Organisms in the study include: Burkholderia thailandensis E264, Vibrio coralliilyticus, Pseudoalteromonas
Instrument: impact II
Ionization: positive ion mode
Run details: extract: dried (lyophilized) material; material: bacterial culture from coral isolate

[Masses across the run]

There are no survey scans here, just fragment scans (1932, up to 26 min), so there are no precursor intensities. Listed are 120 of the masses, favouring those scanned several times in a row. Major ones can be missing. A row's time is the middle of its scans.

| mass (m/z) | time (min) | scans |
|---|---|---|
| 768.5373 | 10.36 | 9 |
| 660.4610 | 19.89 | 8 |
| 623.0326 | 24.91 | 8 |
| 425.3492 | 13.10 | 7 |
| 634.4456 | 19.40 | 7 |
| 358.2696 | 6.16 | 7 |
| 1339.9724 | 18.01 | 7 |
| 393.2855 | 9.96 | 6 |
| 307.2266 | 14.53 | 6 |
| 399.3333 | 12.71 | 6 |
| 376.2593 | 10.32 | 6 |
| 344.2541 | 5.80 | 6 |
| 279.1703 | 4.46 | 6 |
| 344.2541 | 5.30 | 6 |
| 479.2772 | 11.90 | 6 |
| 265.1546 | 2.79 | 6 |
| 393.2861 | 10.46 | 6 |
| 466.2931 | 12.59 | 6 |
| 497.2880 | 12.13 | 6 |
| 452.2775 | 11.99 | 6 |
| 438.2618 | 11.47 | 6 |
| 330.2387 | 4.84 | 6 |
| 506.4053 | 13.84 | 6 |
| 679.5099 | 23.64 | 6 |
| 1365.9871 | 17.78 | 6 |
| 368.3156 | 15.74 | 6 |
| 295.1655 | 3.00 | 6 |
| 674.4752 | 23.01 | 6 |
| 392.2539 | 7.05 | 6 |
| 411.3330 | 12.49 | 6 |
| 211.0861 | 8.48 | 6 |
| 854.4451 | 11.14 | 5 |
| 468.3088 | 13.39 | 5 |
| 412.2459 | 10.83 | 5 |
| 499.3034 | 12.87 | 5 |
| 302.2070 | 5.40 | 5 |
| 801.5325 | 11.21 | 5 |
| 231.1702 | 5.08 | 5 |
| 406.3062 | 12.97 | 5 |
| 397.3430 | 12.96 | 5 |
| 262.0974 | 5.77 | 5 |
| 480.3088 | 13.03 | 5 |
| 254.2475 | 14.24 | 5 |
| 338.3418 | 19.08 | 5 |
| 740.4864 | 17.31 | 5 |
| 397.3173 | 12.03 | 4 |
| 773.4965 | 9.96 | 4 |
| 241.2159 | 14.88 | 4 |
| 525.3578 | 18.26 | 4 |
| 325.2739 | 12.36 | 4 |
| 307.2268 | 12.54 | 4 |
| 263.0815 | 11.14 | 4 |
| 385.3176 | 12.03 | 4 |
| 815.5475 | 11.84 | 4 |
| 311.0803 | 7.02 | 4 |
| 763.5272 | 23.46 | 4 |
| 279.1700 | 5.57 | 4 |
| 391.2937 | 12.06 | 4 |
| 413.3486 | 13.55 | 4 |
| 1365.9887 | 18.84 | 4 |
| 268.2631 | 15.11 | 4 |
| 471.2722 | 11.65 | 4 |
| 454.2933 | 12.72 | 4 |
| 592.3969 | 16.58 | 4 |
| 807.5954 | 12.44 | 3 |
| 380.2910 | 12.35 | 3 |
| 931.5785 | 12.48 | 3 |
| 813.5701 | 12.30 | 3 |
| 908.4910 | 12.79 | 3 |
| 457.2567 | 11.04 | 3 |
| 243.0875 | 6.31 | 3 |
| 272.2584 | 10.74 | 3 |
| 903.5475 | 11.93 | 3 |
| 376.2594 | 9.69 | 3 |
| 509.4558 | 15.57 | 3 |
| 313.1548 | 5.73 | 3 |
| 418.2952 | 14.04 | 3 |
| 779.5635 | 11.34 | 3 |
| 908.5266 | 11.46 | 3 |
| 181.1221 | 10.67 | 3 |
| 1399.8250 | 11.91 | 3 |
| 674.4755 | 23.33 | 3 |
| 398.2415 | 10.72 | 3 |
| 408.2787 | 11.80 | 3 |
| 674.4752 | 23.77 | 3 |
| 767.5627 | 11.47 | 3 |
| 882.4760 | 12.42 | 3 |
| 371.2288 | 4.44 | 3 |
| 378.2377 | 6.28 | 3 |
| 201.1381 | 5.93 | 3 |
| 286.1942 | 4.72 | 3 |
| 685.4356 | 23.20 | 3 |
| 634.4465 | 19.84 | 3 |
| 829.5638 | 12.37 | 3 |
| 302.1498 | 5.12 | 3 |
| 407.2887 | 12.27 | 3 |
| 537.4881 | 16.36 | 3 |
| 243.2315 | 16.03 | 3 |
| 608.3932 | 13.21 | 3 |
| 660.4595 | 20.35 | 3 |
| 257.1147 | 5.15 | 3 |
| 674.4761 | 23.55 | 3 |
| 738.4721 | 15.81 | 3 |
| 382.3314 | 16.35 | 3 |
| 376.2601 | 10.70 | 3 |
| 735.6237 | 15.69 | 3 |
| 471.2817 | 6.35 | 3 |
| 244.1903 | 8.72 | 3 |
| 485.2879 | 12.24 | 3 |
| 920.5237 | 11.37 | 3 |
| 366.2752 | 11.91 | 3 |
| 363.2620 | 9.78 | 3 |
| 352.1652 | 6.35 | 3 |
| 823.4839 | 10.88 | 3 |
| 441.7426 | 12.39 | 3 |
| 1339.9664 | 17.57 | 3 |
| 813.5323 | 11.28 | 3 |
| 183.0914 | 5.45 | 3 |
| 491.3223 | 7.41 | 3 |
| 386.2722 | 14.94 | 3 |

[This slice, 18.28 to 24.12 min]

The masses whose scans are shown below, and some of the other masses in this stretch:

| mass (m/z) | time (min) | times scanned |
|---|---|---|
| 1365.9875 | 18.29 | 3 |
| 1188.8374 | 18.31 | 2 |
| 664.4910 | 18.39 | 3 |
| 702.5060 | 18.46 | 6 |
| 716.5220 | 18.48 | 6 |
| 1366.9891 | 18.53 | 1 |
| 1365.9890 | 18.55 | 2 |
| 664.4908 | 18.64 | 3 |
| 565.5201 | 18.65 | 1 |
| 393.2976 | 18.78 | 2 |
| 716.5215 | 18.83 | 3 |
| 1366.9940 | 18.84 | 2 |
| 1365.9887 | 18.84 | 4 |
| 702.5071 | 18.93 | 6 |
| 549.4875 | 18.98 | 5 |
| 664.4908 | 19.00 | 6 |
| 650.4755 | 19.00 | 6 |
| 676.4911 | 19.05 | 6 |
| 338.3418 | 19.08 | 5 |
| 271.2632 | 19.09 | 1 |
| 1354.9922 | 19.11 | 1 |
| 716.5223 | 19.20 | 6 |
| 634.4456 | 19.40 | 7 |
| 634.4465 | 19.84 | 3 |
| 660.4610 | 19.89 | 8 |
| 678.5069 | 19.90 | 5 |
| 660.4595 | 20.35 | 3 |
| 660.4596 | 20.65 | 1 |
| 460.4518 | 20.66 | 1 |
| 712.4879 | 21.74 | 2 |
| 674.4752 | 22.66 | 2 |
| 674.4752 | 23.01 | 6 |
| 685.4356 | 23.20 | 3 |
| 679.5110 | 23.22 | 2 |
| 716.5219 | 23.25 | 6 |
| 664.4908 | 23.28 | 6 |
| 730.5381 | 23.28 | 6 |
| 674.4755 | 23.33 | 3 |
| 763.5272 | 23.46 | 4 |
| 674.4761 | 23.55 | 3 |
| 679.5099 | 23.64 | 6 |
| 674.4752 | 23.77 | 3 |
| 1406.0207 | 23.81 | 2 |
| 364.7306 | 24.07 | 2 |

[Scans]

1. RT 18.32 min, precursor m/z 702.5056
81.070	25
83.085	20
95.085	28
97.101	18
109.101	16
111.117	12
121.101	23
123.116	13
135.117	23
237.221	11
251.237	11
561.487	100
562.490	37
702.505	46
Lipid: PE 33:2 (C38H72NO8P, [M+H]+).
Annotated peaks:
- 81.070 C6H9+
- 83.085 C6H11+
- 95.085 C7H11+
- 97.101 C7H13+
- 109.101 C8H13+
- 111.117 C8H15+
- 121.101 C9H13+
- 123.116 C9H15+
- 135.117 C10H15+
- 237.221 C16H29O+
- 251.237 C17H31O+
- 561.487 C36H65O4+
- 702.505 C38H73NO8P+ (precursor)

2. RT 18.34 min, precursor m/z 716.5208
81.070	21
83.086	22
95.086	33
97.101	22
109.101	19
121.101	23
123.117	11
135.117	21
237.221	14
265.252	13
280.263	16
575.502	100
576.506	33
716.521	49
[M+H]+ of PE 34:2, C39H74NO8P (rule-based lipid annotation).
Annotated peaks:
- 81.070 C6H9+
- 83.086 C6H11+
- 95.086 C7H11+
- 97.101 C7H13+
- 109.101 C8H13+
- 121.101 C9H13+
- 123.117 C9H15+
- 135.117 C10H15+
- 237.221 C16H29O+
- 265.252 C18H33O+
- 280.263 C18H34NO+
- 575.502 C37H67O4+
- 716.521 C39H75NO8P+ (precursor)

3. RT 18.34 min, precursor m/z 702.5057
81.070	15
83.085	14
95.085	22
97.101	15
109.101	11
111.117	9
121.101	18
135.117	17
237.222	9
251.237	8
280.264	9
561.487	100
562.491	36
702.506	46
Level 3: PE 33:2 | C38H72NO8P | [M+H]+.
Annotated peaks:
- 81.070 C6H9+
- 83.085 C6H11+
- 95.085 C7H11+
- 97.101 C7H13+
- 109.101 C8H13+
- 111.117 C8H15+
- 121.101 C9H13+
- 135.117 C10H15+
- 237.222 C16H29O+
- 251.237 C17H31O+
- 280.264 C18H34NO+
- 561.487 C36H65O4+
- 702.506 C38H73NO8P+ (precursor)

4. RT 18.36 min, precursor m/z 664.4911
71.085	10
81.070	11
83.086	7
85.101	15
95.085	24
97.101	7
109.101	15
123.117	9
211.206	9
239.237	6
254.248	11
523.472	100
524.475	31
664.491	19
Fragments are those of a phosphatidylethanolamine. Mass fits PE 30:0, C35H70NO8P, as [M+H]+.
Annotated peaks:
- 71.085 C5H11+
- 81.070 C6H9+
- 83.086 C6H11+
- 85.101 C6H13+
- 95.085 C7H11+
- 97.101 C7H13+
- 109.101 C8H13+
- 123.117 C9H15+
- 211.206 C14H27O+
- 239.237 C16H31O+
- 254.248 C16H32NO+
- 523.472 C33H63O4+
- 664.491 C35H71NO8P+ (precursor)

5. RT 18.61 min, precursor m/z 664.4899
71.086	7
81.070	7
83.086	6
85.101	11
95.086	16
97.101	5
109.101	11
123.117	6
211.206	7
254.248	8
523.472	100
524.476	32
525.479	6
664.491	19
Level 3: PE 30:0 | C35H70NO8P | [M+H]+.
Annotated peaks:
- 71.086 C5H11+
- 81.070 C6H9+
- 83.086 C6H11+
- 85.101 C6H13+
- 95.086 C7H11+
- 97.101 C7H13+
- 109.101 C8H13+
- 123.117 C9H15+
- 211.206 C14H27O+
- 254.248 C16H32NO+
- 523.472 C33H63O4+
- 664.491 C35H71NO8P+ (precursor)

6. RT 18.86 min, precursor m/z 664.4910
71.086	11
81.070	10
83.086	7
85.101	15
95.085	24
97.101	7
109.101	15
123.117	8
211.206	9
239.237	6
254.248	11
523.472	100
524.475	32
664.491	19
Level 3: PE 30:0 | C35H70NO8P | [M+H]+.
Annotated peaks:
- 71.086 C5H11+
- 81.070 C6H9+
- 83.086 C6H11+
- 85.101 C6H13+
- 95.085 C7H11+
- 97.101 C7H13+
- 109.101 C8H13+
- 123.117 C9H15+
- 211.206 C14H27O+
- 239.237 C16H31O+
- 254.248 C16H32NO+
- 523.472 C33H63O4+
- 664.491 C35H71NO8P+ (precursor)

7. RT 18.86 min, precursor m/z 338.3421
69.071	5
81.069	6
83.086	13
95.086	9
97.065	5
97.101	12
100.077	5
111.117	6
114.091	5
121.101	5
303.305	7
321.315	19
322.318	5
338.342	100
Ion formula C22H44NO+; adduct and structure open.
Annotated peaks:
- 69.071 C5H9+
- 81.069 C6H9+
- 83.086 C6H11+
- 95.086 C7H11+
- 97.065 C6H9O+
- 97.101 C7H13+
- 100.077 C5H10NO+
- 111.117 C8H15+
- 114.091 C6H12NO+
- 121.101 C9H13+
- 303.305 C22H39+
- 321.315 C22H41O+
- 338.342 C22H44NO+ (precursor)

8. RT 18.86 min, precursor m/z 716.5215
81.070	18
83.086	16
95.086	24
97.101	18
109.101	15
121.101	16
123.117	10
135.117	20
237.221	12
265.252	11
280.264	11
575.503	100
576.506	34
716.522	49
PE 34:2, C39H74NO8P, [M+H]+; phosphatidylethanolamine by its class-specific fragments.
Annotated peaks:
- 81.070 C6H9+
- 83.086 C6H11+
- 95.086 C7H11+
- 97.101 C7H13+
- 109.101 C8H13+
- 121.101 C9H13+
- 123.117 C9H15+
- 135.117 C10H15+
- 237.221 C16H29O+
- 265.252 C18H33O+
- 280.264 C18H34NO+
- 575.503 C37H67O4+
- 716.522 C39H75NO8P+ (precursor)

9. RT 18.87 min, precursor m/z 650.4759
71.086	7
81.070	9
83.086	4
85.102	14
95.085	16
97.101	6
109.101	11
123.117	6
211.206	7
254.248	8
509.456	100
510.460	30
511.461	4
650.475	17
[M+H]+ of PE 29:0, C34H68NO8P (rule-based lipid annotation). Only the total of carbons and double bonds is known.
Annotated peaks:
- 71.086 C5H11+
- 81.070 C6H9+
- 83.086 C6H11+
- 85.102 C6H13+
- 95.085 C7H11+
- 97.101 C7H13+
- 109.101 C8H13+
- 123.117 C9H15+
- 211.206 C14H27O+
- 254.248 C16H32NO+
- 509.456 C32H61O4+
- 650.475 C34H69NO8P+ (precursor)

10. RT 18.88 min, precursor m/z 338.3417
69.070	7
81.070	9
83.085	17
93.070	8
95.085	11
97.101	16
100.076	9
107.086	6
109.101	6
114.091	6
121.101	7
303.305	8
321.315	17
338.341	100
Ion formula C22H44NO+; adduct and structure open.
Annotated peaks:
- 69.070 C5H9+
- 81.070 C6H9+
- 83.085 C6H11+
- 93.070 C7H9+
- 95.085 C7H11+
- 97.101 C7H13+
- 100.076 C5H10NO+
- 107.086 C8H11+
- 109.101 C8H13+
- 114.091 C6H12NO+
- 121.101 C9H13+
- 303.305 C22H39+
- 321.315 C22H41O+
- 338.341 C22H44NO+ (precursor)

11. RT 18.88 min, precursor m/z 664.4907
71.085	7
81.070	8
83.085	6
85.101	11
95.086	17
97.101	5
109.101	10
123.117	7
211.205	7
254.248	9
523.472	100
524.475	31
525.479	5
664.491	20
phosphatidylethanolamine; PE 30:0; C35H70NO8P; [M+H]+.
Annotated peaks:
- 71.085 C5H11+
- 81.070 C6H9+
- 83.085 C6H11+
- 85.101 C6H13+
- 95.086 C7H11+
- 97.101 C7H13+
- 109.101 C8H13+
- 123.117 C9H15+
- 211.205 C14H27O+
- 254.248 C16H32NO+
- 523.472 C33H63O4+
- 664.491 C35H71NO8P+ (precursor)

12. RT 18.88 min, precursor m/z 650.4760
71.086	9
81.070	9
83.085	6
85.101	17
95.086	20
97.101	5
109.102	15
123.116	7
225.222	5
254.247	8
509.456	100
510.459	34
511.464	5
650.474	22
[M+H]+ of PE 29:0, C34H68NO8P (rule-based lipid annotation).
Annotated peaks:
- 71.086 C5H11+
- 81.070 C6H9+
- 83.085 C6H11+
- 85.101 C6H13+
- 95.086 C7H11+
- 97.101 C7H13+
- 109.102 C8H13+
- 123.116 C9H15+
- 225.222 C15H29O+
- 254.247 C16H32NO+
- 509.456 C32H61O4+
- 650.474 C34H69NO8P+ (precursor)

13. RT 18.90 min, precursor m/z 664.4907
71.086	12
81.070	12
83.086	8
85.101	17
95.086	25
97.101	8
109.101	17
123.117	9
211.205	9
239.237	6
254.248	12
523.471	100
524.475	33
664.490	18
Level 3: PE 30:0 | C35H70NO8P | [M+H]+.
Annotated peaks:
- 71.086 C5H11+
- 81.070 C6H9+
- 83.086 C6H11+
- 85.101 C6H13+
- 95.086 C7H11+
- 97.101 C7H13+
- 109.101 C8H13+
- 123.117 C9H15+
- 211.205 C14H27O+
- 239.237 C16H31O+
- 254.248 C16H32NO+
- 523.471 C33H63O4+
- 664.490 C35H71NO8P+ (precursor)

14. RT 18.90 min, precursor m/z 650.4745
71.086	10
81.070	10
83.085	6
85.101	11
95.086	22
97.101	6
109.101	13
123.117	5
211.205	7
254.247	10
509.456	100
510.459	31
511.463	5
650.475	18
[M+H]+ of PE 29:0, C34H68NO8P (rule-based lipid annotation).
Annotated peaks:
- 71.086 C5H11+
- 81.070 C6H9+
- 83.085 C6H11+
- 85.101 C6H13+
- 95.086 C7H11+
- 97.101 C7H13+
- 109.101 C8H13+
- 123.117 C9H15+
- 211.205 C14H27O+
- 254.247 C16H32NO+
- 509.456 C32H61O4+
- 650.475 C34H69NO8P+ (precursor)

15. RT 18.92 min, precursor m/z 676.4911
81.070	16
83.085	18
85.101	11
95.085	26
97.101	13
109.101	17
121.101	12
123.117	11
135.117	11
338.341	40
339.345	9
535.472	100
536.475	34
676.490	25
Fragments are those of a phosphatidylethanolamine. Mass fits PE 31:1, C36H70NO8P, as [M+H]+.
Annotated peaks:
- 81.070 C6H9+
- 83.085 C6H11+
- 85.101 C6H13+
- 95.085 C7H11+
- 97.101 C7H13+
- 109.101 C8H13+
- 121.101 C9H13+
- 123.117 C9H15+
- 135.117 C10H15+
- 338.341 C22H44NO+
- 535.472 C34H63O4+
- 676.490 C36H71NO8P+ (precursor)

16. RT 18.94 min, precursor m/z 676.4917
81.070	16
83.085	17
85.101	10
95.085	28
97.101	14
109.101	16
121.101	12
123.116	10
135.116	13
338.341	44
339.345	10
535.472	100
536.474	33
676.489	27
Level 3: PE 31:1 | C36H70NO8P | [M+H]+. Only the total of carbons and double bonds is known.
Annotated peaks:
- 81.070 C6H9+
- 83.085 C6H11+
- 85.101 C6H13+
- 95.085 C7H11+
- 97.101 C7H13+
- 109.101 C8H13+
- 121.101 C9H13+
- 123.116 C9H15+
- 135.116 C10H15+
- 338.341 C22H44NO+
- 535.472 C34H63O4+
- 676.489 C36H71NO8P+ (precursor)

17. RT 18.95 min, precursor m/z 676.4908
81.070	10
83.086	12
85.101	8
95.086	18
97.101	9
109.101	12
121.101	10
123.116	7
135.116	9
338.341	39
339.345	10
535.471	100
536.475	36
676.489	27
Fragments are those of a phosphatidylethanolamine. Mass fits PE 31:1, C36H70NO8P, as [M+H]+. Only the total of carbons and double bonds is known.
Annotated peaks:
- 81.070 C6H9+
- 83.086 C6H11+
- 85.101 C6H13+
- 95.086 C7H11+
- 97.101 C7H13+
- 109.101 C8H13+
- 121.101 C9H13+
- 123.116 C9H15+
- 135.116 C10H15+
- 338.341 C22H44NO+
- 535.471 C34H63O4+
- 676.489 C36H71NO8P+ (precursor)

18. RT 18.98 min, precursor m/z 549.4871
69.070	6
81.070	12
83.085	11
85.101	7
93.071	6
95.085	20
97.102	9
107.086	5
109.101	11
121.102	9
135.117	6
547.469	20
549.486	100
Ion formula C35H65O4+; adduct and structure open. Likely class: Glycerolipids.
Annotated peaks:
- 69.070 C5H9+
- 81.070 C6H9+
- 83.085 C6H11+
- 85.101 C6H13+
- 93.071 C7H9+
- 95.085 C7H11+
- 97.102 C7H13+
- 107.086 C8H11+
- 109.101 C8H13+
- 121.102 C9H13+
- 135.117 C10H15+
- 549.486 C35H65O4+ (precursor)

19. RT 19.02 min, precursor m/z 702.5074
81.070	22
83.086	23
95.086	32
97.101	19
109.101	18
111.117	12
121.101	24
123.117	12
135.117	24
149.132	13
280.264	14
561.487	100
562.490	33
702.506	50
[M+H]+ of PE 33:2, C38H72NO8P (rule-based lipid annotation). Only the total of carbons and double bonds is known.
Annotated peaks:
- 81.070 C6H9+
- 83.086 C6H11+
- 95.086 C7H11+
- 97.101 C7H13+
- 109.101 C8H13+
- 111.117 C8H15+
- 121.101 C9H13+
- 123.117 C9H15+
- 135.117 C10H15+
- 149.132 C11H17+
- 280.264 C18H34NO+
- 561.487 C36H65O4+
- 702.506 C38H73NO8P+ (precursor)

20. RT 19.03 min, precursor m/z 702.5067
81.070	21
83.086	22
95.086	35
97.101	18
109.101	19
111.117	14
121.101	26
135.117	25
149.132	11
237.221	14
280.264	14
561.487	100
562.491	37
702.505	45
PE 33:2, C38H72NO8P, [M+H]+; phosphatidylethanolamine by its class-specific fragments.
Annotated peaks:
- 81.070 C6H9+
- 83.086 C6H11+
- 95.086 C7H11+
- 97.101 C7H13+
- 109.101 C8H13+
- 111.117 C8H15+
- 121.101 C9H13+
- 135.117 C10H15+
- 149.132 C11H17+
- 237.221 C16H29O+
- 280.264 C18H34NO+
- 561.487 C36H65O4+
- 702.505 C38H73NO8P+ (precursor)

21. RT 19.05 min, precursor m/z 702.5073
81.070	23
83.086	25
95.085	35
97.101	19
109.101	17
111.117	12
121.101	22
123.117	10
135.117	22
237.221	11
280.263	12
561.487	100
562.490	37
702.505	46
Lipid: PE 33:2 (C38H72NO8P, [M+H]+).
Annotated peaks:
- 81.070 C6H9+
- 83.086 C6H11+
- 95.085 C7H11+
- 97.101 C7H13+
- 109.101 C8H13+
- 111.117 C8H15+
- 121.101 C9H13+
- 123.117 C9H15+
- 135.117 C10H15+
- 237.221 C16H29O+
- 280.263 C18H34NO+
- 561.487 C36H65O4+
- 702.505 C38H73NO8P+ (precursor)

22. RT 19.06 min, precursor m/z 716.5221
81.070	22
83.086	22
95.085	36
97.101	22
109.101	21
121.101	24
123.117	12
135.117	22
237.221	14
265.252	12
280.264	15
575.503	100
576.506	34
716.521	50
phosphatidylethanolamine; PE 34:2; C39H74NO8P; [M+H]+.
Annotated peaks:
- 81.070 C6H9+
- 83.086 C6H11+
- 95.085 C7H11+
- 97.101 C7H13+
- 109.101 C8H13+
- 121.101 C9H13+
- 123.117 C9H15+
- 135.117 C10H15+
- 237.221 C16H29O+
- 265.252 C18H33O+
- 280.264 C18H34NO+
- 575.503 C37H67O4+
- 716.521 C39H75NO8P+ (precursor)

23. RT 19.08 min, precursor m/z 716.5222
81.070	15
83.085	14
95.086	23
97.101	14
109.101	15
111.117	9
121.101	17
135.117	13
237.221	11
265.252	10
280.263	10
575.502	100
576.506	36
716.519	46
phosphatidylethanolamine; PE 34:2; C39H74NO8P; [M+H]+. Sum composition; the individual chains are not resolved.
Annotated peaks:
- 81.070 C6H9+
- 83.085 C6H11+
- 95.086 C7H11+
- 97.101 C7H13+
- 109.101 C8H13+
- 111.117 C8H15+
- 121.101 C9H13+
- 135.117 C10H15+
- 237.221 C16H29O+
- 265.252 C18H33O+
- 280.263 C18H34NO+
- 575.502 C37H67O4+
- 716.519 C39H75NO8P+ (precursor)

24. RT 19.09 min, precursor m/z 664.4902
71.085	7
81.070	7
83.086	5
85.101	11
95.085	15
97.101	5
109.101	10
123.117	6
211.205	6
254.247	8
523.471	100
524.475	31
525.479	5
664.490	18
[M+H]+ of PE 30:0, C35H70NO8P (rule-based lipid annotation).
Annotated peaks:
- 71.085 C5H11+
- 81.070 C6H9+
- 83.086 C6H11+
- 85.101 C6H13+
- 95.085 C7H11+
- 97.101 C7H13+
- 109.101 C8H13+
- 123.117 C9H15+
- 211.205 C14H27O+
- 254.247 C16H32NO+
- 523.471 C33H63O4+
- 664.490 C35H71NO8P+ (precursor)

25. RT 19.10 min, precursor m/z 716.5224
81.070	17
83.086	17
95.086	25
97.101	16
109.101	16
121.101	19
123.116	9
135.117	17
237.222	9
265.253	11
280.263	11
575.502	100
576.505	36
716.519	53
Level 3: PE 34:2 | C39H74NO8P | [M+H]+.
Annotated peaks:
- 81.070 C6H9+
- 83.086 C6H11+
- 95.086 C7H11+
- 97.101 C7H13+
- 109.101 C8H13+
- 121.101 C9H13+
- 123.116 C9H15+
- 135.117 C10H15+
- 237.222 C16H29O+
- 265.253 C18H33O+
- 280.263 C18H34NO+
- 575.502 C37H67O4+
- 716.519 C39H75NO8P+ (precursor)

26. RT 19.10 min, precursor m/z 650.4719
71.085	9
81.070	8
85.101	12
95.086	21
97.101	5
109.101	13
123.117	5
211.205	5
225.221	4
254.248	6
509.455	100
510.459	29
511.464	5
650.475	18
Lipid: PE 29:0 (C34H68NO8P, [M+H]+).
Annotated peaks:
- 71.085 C5H11+
- 81.070 C6H9+
- 85.101 C6H13+
- 95.086 C7H11+
- 97.101 C7H13+
- 109.101 C8H13+
- 123.117 C9H15+
- 211.205 C14H27O+
- 225.221 C15H29O+
- 254.248 C16H32NO+
- 509.455 C32H61O4+
- 650.475 C34H69NO8P+ (precursor)

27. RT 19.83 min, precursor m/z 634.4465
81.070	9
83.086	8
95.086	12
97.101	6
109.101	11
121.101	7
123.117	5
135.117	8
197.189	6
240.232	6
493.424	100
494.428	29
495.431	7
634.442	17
[M+H]+ of PE 28:1, C33H64NO8P (rule-based lipid annotation).
Annotated peaks:
- 81.070 C6H9+
- 83.086 C6H11+
- 95.086 C7H11+
- 97.101 C7H13+
- 109.101 C8H13+
- 121.101 C9H13+
- 123.117 C9H15+
- 135.117 C10H15+
- 197.189 C13H25O+
- 240.232 C15H30NO+
- 493.424 C31H57O4+
- 634.442 C33H65NO8P+ (precursor)

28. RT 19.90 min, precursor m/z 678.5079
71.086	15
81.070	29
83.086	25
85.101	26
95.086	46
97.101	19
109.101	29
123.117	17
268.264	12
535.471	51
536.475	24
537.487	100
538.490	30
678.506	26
Lipid: PE 31:0 (C36H72NO8P, [M+H]+).
Annotated peaks:
- 71.086 C5H11+
- 81.070 C6H9+
- 83.086 C6H11+
- 85.101 C6H13+
- 95.086 C7H11+
- 97.101 C7H13+
- 109.101 C8H13+
- 123.117 C9H15+
- 268.264 C17H34NO+
- 535.471 C34H63O4+
- 537.487 C34H65O4+
- 678.506 C36H73NO8P+ (precursor)

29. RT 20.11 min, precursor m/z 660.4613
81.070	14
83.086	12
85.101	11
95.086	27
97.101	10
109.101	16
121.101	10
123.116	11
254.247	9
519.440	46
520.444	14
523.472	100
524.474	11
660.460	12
Lipid: PE 30:2 (C35H66NO8P, [M+H]+). Only the total of carbons and double bonds is known.
Annotated peaks:
- 81.070 C6H9+
- 83.086 C6H11+
- 85.101 C6H13+
- 95.086 C7H11+
- 97.101 C7H13+
- 109.101 C8H13+
- 121.101 C9H13+
- 123.116 C9H15+
- 254.247 C16H32NO+
- 519.440 C33H59O4+
- 523.472 C33H63O4+
- 660.460 C35H67NO8P+ (precursor)

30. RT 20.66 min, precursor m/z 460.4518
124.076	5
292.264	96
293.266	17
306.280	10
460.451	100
Ion formula C31H58NO+; adduct and structure open.
Annotated peaks:
- 124.076 C7H10NO+
- 292.264 C19H34NO+
- 306.280 C20H36NO+
- 460.451 C31H58NO+ (precursor)
Chance of each structure for C31H57NO [M+H]+:
- 22% N,N-didodecyl-2-methoxyaniline, CCCCCCCCCCCCN(CCCCCCCCCCCC)c1ccccc1OC
- 5% 2-(didodecylamino)-4-methylphenol, CCCCCCCCCCCCN(CCCCCCCCCCCC)c1cc(C)ccc1O
- 73% other

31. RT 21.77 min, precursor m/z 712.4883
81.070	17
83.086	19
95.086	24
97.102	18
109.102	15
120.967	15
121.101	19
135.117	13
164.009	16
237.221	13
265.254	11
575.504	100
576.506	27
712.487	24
Fragments with one fitting formula: 135.117 C10H15+, 121.101 C9H13+, 109.102 C8H13+, 97.102 C7H13+, 95.086 C7H11+, 83.086 C6H11+, 81.070 C6H9+.

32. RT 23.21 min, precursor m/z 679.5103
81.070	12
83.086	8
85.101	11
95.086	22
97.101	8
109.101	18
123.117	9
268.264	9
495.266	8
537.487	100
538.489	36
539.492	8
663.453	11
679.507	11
Ion formula C36H73NO8P+; adduct and structure open. Likely class: Glycerophospholipids. The selected precursor is its M+1 isotope peak.

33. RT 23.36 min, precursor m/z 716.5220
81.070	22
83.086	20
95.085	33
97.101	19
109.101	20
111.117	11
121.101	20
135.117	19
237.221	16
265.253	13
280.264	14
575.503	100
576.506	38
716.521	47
Fragments are those of a phosphatidylethanolamine. Mass fits PE 34:2, C39H74NO8P, as [M+H]+. Only the total of carbons and double bonds is known.
Annotated peaks:
- 81.070 C6H9+
- 83.086 C6H11+
- 95.085 C7H11+
- 97.101 C7H13+
- 109.101 C8H13+
- 111.117 C8H15+
- 121.101 C9H13+
- 135.117 C10H15+
- 237.221 C16H29O+
- 265.253 C18H33O+
- 280.264 C18H34NO+
- 575.503 C37H67O4+
- 716.521 C39H75NO8P+ (precursor)

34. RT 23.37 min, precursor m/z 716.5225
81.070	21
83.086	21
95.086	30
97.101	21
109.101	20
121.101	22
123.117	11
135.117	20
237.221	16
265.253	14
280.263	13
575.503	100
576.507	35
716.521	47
Level 3: PE 34:2 | C39H74NO8P | [M+H]+.
Annotated peaks:
- 81.070 C6H9+
- 83.086 C6H11+
- 95.086 C7H11+
- 97.101 C7H13+
- 109.101 C8H13+
- 121.101 C9H13+
- 123.117 C9H15+
- 135.117 C10H15+
- 237.221 C16H29O+
- 265.253 C18H33O+
- 280.263 C18H34NO+
- 575.503 C37H67O4+
- 716.521 C39H75NO8P+ (precursor)

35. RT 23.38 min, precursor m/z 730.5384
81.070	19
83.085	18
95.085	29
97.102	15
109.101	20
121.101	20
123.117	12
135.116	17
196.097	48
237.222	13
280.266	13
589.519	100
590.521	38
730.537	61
Fragments are those of a phosphatidylethanolamine. Mass fits PE 35:2, C40H76NO8P, as [M+H]+.
Annotated peaks:
- 81.070 C6H9+
- 83.085 C6H11+
- 95.085 C7H11+
- 97.102 C7H13+
- 109.101 C8H13+
- 121.101 C9H13+
- 123.117 C9H15+
- 135.116 C10H15+
- 196.097 C10H14NO3+
- 237.222 C16H29O+
- 589.519 C38H69O4+
- 730.537 C40H77NO8P+ (precursor)

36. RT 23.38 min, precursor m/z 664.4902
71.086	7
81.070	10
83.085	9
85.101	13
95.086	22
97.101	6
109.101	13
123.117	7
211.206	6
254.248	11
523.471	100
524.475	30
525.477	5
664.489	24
phosphatidylethanolamine; PE 30:0; C35H70NO8P; [M+H]+.
Annotated peaks:
- 71.086 C5H11+
- 81.070 C6H9+
- 83.085 C6H11+
- 85.101 C6H13+
- 95.086 C7H11+
- 97.101 C7H13+
- 109.101 C8H13+
- 123.117 C9H15+
- 211.206 C14H27O+
- 254.248 C16H32NO+
- 523.471 C33H63O4+
- 664.489 C35H71NO8P+ (precursor)

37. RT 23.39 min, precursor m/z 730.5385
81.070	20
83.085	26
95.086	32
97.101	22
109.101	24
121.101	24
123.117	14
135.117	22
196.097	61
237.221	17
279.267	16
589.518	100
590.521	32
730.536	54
[M+H]+ of PE 35:2, C40H76NO8P (rule-based lipid annotation).
Annotated peaks:
- 81.070 C6H9+
- 83.085 C6H11+
- 95.086 C7H11+
- 97.101 C7H13+
- 109.101 C8H13+
- 121.101 C9H13+
- 123.117 C9H15+
- 135.117 C10H15+
- 196.097 C10H14NO3+
- 237.221 C16H29O+
- 279.267 C19H35O+
- 589.518 C38H69O4+
- 730.536 C40H77NO8P+ (precursor)

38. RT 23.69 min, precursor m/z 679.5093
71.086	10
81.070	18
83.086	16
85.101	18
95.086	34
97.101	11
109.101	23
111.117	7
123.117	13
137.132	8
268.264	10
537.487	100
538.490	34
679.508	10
Ion formula C36H73NO8P+; adduct and structure open. Likely class: Glycerophospholipids. The selected precursor is its M+1 isotope peak.

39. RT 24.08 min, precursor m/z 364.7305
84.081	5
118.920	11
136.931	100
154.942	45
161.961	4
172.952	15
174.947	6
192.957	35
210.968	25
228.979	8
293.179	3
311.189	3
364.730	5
Likely inorganic or metal-containing ion.

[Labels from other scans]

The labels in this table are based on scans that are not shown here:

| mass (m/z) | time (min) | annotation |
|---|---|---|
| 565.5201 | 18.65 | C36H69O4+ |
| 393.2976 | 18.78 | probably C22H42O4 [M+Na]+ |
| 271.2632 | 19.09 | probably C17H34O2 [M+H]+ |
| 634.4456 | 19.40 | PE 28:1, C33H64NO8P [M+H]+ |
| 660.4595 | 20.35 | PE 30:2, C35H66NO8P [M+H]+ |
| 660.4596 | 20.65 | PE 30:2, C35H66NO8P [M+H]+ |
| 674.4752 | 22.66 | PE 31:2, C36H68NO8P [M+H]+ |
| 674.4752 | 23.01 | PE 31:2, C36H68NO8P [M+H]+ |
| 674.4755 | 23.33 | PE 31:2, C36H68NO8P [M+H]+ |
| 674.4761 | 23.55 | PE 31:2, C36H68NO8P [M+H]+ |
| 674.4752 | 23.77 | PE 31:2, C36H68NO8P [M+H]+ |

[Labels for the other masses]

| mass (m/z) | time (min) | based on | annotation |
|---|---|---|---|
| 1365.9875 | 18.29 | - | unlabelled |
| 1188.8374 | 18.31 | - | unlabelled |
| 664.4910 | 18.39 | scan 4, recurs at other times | PE 30:0, C35H70NO8P [M+H]+ (perhaps background, or a peak's tail) |
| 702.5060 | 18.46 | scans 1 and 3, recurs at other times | PE 33:2, C38H72NO8P [M+H]+ (perhaps background, or a peak's tail) |
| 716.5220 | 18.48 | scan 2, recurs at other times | PE 34:2, C39H74NO8P [M+H]+ (perhaps background, or a peak's tail) |
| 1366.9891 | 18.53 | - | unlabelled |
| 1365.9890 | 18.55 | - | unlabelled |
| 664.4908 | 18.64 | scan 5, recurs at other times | PE 30:0, C35H70NO8P [M+H]+ (perhaps background, or a peak's tail) |
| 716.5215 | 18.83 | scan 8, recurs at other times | PE 34:2, C39H74NO8P [M+H]+ (perhaps background, or a peak's tail) |
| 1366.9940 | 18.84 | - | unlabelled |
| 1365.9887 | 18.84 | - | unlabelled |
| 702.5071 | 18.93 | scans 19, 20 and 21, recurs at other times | PE 33:2, C38H72NO8P [M+H]+ (perhaps background, or a peak's tail) |
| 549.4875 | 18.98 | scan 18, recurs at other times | C35H65O4+ (perhaps background, or a peak's tail) |
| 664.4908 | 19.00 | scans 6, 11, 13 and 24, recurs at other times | PE 30:0, C35H70NO8P [M+H]+ (perhaps background, or a peak's tail) |
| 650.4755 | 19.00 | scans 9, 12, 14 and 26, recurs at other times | PE 29:0, C34H68NO8P [M+H]+ (perhaps background, or a peak's tail) |
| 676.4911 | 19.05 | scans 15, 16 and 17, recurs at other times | PE 31:1, C36H70NO8P [M+H]+ (perhaps background, or a peak's tail) |
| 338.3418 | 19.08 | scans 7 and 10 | C22H44NO+ |
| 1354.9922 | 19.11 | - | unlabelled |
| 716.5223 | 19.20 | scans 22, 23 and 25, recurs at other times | PE 34:2, C39H74NO8P [M+H]+ (perhaps background, or a peak's tail) |
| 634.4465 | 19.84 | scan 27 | PE 28:1, C33H64NO8P [M+H]+ |
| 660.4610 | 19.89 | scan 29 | PE 30:2, C35H66NO8P [M+H]+ |
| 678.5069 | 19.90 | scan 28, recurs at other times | PE 31:0, C36H72NO8P [M+H]+ (perhaps background, or a peak's tail) |
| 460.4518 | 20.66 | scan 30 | C31H58NO+ |
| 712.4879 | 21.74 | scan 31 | unlabelled |
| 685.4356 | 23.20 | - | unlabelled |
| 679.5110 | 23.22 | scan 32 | perhaps an isotope peak of C36H73NO8P+ |
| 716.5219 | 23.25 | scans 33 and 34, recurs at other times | PE 34:2, C39H74NO8P [M+H]+ (perhaps background, or a peak's tail) |
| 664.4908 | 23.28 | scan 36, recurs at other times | PE 30:0, C35H70NO8P [M+H]+ (perhaps background, or a peak's tail) |
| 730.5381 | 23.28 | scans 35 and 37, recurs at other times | PE 35:2, C40H76NO8P [M+H]+ (perhaps background, or a peak's tail) |
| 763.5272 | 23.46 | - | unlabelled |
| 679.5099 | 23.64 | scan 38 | perhaps an isotope peak of C36H73NO8P+ |
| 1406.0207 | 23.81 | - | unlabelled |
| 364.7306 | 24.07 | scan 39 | probably an inorganic or metal-containing ion |